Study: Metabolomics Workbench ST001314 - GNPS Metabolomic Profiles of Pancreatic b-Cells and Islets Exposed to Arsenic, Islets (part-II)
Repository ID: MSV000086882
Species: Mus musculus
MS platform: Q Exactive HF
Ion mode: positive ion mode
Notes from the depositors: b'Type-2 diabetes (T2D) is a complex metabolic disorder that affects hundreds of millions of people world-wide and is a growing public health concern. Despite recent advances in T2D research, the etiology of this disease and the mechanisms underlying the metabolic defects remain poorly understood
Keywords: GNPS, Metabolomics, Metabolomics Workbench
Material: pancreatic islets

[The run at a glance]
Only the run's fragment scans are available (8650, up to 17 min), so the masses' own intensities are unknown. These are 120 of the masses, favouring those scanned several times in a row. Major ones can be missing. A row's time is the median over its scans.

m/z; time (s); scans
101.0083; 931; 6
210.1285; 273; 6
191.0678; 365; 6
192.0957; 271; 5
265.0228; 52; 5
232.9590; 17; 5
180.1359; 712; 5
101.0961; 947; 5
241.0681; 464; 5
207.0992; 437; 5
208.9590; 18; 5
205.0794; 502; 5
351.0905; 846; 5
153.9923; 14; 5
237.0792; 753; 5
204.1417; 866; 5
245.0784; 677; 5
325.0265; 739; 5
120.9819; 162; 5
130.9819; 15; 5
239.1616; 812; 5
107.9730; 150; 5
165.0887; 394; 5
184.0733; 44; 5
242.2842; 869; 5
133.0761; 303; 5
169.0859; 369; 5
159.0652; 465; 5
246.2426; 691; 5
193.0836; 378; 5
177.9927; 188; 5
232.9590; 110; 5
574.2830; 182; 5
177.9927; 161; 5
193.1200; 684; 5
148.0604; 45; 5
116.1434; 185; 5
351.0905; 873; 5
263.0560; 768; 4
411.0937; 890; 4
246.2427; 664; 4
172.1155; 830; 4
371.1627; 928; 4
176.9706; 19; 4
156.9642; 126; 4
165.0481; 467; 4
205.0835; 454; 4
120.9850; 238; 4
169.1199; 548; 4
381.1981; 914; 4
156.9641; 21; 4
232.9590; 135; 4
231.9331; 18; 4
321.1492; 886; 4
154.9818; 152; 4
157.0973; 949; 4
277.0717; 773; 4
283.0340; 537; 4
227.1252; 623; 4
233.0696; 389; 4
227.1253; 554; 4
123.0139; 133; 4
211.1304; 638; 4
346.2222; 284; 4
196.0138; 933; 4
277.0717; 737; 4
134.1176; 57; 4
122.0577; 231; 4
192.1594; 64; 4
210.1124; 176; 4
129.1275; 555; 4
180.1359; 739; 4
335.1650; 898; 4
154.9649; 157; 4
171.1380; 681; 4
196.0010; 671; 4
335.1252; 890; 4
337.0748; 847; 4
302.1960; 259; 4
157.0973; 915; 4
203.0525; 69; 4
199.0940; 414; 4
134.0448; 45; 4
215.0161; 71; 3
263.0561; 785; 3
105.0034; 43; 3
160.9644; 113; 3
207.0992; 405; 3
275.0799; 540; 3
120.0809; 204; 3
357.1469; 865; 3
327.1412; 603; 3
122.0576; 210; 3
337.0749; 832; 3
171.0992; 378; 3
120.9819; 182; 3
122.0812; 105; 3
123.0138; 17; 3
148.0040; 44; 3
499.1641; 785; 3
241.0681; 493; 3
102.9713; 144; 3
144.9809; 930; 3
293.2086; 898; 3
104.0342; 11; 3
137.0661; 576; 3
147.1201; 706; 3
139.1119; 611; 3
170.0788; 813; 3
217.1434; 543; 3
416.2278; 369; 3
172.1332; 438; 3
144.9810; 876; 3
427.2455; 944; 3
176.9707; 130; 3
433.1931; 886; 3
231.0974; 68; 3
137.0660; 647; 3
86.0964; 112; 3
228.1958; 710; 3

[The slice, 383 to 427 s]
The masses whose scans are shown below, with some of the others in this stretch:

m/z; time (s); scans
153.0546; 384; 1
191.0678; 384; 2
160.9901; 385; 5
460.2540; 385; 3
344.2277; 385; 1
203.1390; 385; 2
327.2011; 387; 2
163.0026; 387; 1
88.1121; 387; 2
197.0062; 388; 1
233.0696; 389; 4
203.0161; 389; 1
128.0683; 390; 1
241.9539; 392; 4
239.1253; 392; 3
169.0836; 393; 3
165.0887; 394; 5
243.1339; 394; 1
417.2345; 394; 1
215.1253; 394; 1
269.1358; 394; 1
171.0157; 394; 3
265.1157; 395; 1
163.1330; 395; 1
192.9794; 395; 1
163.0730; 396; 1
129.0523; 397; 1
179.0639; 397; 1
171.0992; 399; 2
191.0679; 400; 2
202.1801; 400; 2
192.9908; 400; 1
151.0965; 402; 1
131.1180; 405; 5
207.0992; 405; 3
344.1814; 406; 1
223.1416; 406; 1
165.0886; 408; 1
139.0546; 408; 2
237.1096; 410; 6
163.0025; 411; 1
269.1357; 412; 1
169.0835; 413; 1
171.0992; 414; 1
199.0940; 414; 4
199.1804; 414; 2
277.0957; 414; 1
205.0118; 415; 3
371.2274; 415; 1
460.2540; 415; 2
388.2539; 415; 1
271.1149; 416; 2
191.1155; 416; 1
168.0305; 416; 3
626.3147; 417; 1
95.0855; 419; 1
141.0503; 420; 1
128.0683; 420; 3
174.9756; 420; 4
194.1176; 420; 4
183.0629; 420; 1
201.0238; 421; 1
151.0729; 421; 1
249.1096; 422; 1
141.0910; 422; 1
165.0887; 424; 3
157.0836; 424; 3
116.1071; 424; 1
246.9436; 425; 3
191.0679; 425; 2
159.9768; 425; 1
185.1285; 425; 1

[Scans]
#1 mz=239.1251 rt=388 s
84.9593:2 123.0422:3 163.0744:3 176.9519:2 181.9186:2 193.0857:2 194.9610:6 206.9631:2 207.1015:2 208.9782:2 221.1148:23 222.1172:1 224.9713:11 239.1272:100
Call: Neutral losses: H2O to 221.1148.

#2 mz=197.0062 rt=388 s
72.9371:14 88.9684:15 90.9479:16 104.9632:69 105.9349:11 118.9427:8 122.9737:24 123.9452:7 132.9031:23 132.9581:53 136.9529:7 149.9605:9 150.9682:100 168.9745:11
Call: Likely inorganic or metal-containing ion.

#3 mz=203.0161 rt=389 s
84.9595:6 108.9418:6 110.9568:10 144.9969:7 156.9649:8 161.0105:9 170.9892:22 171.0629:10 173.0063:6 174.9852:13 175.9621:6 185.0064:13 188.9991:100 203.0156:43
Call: Reads as calcium adduct ion (CaC5H11N2O2S+).

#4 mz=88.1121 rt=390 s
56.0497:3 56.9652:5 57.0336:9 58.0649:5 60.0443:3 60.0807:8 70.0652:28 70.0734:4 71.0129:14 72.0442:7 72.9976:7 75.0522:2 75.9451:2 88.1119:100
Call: Likely formula C5H13N ([M+H]+, ion C5H14N+).

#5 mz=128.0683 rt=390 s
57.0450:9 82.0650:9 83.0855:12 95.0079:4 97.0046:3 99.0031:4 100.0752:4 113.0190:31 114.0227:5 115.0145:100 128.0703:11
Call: The ion is C4H11NNaO2+. This ion alone may not settle the call. Much of the strong signal is not assigned to this ion.

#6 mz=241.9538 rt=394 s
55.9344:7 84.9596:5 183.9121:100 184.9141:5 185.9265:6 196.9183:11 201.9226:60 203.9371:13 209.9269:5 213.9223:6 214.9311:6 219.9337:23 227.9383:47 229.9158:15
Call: Likely inorganic or metal-containing ion.

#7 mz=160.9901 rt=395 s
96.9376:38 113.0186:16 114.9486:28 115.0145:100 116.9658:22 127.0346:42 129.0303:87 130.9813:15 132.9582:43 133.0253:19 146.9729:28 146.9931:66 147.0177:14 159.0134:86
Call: Neutral losses: C2H4 to 132.9582, C2H6O to 114.9486.

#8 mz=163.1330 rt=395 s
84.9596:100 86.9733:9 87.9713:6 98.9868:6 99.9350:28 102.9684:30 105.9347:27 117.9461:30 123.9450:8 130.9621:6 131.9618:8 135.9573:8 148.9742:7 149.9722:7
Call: Likely inorganic or metal-containing ion.

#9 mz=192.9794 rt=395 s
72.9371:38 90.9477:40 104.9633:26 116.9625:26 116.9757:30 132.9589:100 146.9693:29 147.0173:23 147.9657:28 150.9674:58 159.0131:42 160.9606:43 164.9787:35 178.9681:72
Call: Likely inorganic or metal-containing ion.

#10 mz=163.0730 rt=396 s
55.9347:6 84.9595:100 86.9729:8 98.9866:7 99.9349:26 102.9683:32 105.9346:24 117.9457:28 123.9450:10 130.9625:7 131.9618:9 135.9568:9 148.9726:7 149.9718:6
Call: Likely inorganic or metal-containing ion.

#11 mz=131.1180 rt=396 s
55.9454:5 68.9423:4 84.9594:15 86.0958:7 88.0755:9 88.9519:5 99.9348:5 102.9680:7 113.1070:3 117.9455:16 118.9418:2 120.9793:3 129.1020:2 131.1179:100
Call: Best ion formula, uncertain: C6H15N2O+.

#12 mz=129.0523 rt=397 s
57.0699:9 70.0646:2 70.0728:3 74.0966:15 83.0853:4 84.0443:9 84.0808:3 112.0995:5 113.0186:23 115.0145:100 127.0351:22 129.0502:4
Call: Reads as magnesium adduct ion (MgC6H10Na+).

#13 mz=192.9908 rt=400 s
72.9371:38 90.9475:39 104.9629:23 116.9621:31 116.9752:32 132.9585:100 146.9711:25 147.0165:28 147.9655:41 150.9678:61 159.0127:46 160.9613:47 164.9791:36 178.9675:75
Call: Likely inorganic or metal-containing ion.

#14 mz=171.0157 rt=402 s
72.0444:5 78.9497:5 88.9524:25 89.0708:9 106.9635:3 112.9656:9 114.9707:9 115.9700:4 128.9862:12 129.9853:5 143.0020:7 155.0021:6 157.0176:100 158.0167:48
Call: Not annotated.

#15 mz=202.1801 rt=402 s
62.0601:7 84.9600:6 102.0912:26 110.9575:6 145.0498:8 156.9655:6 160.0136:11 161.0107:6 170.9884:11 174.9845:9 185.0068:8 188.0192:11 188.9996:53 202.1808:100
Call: The ion is C11H24NO2+.

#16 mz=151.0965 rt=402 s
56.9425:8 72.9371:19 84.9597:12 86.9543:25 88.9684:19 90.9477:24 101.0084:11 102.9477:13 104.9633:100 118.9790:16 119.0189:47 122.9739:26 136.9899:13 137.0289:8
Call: Best ion formula, uncertain: C6H15O4+. Much of the strong signal is not assigned to this ion.

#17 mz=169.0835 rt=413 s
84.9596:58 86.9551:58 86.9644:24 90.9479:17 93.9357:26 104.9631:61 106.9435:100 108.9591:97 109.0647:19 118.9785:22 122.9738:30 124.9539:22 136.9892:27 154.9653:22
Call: Likely inorganic or metal-containing ion.

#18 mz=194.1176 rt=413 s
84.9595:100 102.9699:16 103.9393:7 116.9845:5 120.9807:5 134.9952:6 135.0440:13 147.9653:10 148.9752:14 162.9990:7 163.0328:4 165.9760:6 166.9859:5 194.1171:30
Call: Best ion formula, uncertain: C11H16NO2+. The call may need more than this one scan. Much of the strong signal is not assigned to this ion.

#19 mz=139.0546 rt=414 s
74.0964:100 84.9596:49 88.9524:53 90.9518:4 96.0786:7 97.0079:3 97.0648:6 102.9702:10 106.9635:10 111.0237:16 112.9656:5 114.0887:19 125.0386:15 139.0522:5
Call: Neutral losses: C2H4 to 111.0237.

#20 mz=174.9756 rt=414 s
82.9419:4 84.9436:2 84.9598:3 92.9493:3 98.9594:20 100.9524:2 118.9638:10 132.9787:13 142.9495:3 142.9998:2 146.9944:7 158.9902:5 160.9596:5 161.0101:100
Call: Likely inorganic or metal-containing ion.

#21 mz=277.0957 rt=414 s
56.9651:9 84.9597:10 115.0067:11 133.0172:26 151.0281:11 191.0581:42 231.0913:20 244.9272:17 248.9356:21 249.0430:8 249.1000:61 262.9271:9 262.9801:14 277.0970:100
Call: Reads as calcium adduct ion (CaC10H21O6+).

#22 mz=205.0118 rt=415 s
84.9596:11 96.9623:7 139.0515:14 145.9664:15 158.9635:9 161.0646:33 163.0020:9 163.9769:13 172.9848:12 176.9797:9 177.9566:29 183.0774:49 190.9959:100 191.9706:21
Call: Likely inorganic or metal-containing ion. This scan alone may not settle the call.

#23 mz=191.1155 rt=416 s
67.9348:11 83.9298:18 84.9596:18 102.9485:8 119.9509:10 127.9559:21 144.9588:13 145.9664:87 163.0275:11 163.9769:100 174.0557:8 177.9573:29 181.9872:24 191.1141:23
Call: Likely inorganic or metal-containing ion.

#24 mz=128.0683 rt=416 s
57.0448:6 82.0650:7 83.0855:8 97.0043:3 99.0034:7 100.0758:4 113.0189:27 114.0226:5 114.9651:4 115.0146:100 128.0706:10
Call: The ion is C4H11NNaO2+. This ion alone may not settle the call. Much of the strong signal is not assigned to this ion.

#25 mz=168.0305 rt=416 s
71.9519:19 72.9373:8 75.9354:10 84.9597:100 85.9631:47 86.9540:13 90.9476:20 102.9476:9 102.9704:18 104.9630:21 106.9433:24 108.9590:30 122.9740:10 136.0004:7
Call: Likely inorganic or metal-containing ion.

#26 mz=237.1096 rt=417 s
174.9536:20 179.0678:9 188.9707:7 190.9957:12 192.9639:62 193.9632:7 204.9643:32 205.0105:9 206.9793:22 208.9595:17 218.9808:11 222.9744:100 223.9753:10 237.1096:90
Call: Likely inorganic or metal-containing ion.

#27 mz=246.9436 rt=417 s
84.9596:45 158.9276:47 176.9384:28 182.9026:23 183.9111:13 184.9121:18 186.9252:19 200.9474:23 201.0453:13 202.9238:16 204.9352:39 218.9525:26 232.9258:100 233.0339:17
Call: Likely inorganic or metal-containing ion.

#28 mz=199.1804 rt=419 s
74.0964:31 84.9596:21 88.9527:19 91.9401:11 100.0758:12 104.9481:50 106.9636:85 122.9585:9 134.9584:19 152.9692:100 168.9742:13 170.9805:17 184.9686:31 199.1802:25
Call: Likely inorganic or metal-containing ion.

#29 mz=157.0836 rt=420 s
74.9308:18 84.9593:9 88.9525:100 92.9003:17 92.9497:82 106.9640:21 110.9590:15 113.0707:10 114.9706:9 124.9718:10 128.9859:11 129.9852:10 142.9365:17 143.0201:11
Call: Not annotated.

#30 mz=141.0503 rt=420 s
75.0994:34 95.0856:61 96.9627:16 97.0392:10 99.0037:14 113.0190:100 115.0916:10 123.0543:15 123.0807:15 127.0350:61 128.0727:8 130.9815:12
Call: Neutral losses: C2H4 to 113.0190, C3H6 to 99.0037.

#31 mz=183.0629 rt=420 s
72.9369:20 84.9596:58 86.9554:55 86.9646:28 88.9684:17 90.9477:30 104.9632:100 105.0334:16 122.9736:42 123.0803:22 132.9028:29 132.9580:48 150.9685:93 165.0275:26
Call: Likely inorganic or metal-containing ion.

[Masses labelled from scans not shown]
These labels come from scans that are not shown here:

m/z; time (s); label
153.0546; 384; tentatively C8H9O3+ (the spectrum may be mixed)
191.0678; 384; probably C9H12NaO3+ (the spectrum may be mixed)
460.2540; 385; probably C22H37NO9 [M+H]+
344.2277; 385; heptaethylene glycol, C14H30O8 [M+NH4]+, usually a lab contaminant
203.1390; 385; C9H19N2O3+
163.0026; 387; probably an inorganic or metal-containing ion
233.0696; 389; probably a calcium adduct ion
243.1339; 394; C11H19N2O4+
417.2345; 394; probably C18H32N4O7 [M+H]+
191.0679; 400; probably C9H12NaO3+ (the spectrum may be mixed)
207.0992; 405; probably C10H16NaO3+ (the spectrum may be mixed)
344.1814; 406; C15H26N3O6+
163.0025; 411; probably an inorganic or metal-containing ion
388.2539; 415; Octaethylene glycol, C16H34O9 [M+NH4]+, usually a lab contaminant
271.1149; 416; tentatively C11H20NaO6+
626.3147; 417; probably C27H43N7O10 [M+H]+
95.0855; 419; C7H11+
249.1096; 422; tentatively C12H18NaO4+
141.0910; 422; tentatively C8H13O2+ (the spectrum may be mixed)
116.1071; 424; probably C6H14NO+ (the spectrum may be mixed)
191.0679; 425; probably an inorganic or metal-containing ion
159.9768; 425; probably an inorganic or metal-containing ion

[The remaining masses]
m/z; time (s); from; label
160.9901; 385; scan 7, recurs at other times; unlabelled (perhaps background, or a peak's tail)
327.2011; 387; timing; probably [M+H]+ of the molecule that gives 344.2277 (heptaethylene glycol), usually a lab contaminant
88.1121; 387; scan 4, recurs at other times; probably C5H13N [M+H]+ (perhaps background, or a peak's tail)
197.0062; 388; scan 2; probably an inorganic or metal-containing ion
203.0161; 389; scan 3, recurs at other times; probably a calcium adduct ion (perhaps background, or a peak's tail)
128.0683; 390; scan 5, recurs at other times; probably C4H11NNaO2+ (the spectrum may be mixed) (perhaps background, or a peak's tail)
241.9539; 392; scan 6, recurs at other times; probably an inorganic or metal-containing ion (perhaps background, or a peak's tail)
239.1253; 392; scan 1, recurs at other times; unlabelled (perhaps background, or a peak's tail)
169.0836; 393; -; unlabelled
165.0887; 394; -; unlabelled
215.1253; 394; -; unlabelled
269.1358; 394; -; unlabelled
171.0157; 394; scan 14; unlabelled
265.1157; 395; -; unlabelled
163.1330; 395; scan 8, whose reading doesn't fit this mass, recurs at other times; unlabelled (perhaps background, or a peak's tail)
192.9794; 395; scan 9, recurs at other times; probably an inorganic or metal-containing ion (perhaps background, or a peak's tail)
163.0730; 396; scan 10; probably an inorganic or metal-containing ion
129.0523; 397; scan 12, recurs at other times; probably a magnesium adduct ion (perhaps background, or a peak's tail)
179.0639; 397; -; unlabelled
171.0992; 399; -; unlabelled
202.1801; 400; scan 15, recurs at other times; probably C11H24NO2+ (perhaps background, or a peak's tail)
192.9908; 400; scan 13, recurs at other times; probably an inorganic or metal-containing ion (perhaps background, or a peak's tail)
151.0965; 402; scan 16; tentatively C6H15O4+ (the spectrum may be mixed)
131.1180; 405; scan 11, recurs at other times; tentatively C6H15N2O+ (perhaps background, or a peak's tail)
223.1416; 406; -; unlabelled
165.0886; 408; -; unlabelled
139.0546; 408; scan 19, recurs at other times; unlabelled (perhaps background, or a peak's tail)
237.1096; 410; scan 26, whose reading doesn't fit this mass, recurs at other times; unlabelled (perhaps background, or a peak's tail)
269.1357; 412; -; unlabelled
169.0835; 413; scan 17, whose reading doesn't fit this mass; unlabelled
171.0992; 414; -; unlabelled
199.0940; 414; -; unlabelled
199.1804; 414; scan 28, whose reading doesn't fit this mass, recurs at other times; unlabelled (perhaps background, or a peak's tail)
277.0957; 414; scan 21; probably a calcium adduct ion
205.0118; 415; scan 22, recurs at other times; probably an inorganic or metal-containing ion (perhaps background, or a peak's tail)
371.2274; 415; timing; probably [M+H]+ of the molecule that gives 388.2539 (Octaethylene glycol), usually a lab contaminant
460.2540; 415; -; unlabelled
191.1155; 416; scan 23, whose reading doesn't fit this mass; unlabelled
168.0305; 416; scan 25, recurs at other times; probably an inorganic or metal-containing ion (perhaps background, or a peak's tail)
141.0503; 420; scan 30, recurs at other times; unlabelled (perhaps background, or a peak's tail)
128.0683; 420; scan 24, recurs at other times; probably C4H11NNaO2+ (the spectrum may be mixed) (perhaps background, or a peak's tail)
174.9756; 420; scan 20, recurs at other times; probably an inorganic or metal-containing ion (perhaps background, or a peak's tail)
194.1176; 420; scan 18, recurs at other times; tentatively C11H16NO2+ (the spectrum may be mixed) (perhaps background, or a peak's tail)
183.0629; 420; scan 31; probably an inorganic or metal-containing ion
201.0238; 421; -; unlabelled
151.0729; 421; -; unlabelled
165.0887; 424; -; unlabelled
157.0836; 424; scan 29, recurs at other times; unlabelled (perhaps background, or a peak's tail)
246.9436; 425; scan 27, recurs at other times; probably an inorganic or metal-containing ion (perhaps background, or a peak's tail)
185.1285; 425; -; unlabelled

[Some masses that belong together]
- At 385 s, 2 masses probably come from one molecule, heptaethylene glycol (C14H30O8), usually a lab contaminant: 344.2277 [M+NH4]+ and 327.2011 [M+H]+.
- At 415 s, 2 masses probably come from one molecule, Octaethylene glycol (C16H34O9), usually a lab contaminant: 388.2539 [M+NH4]+ and 371.2274 [M+H]+.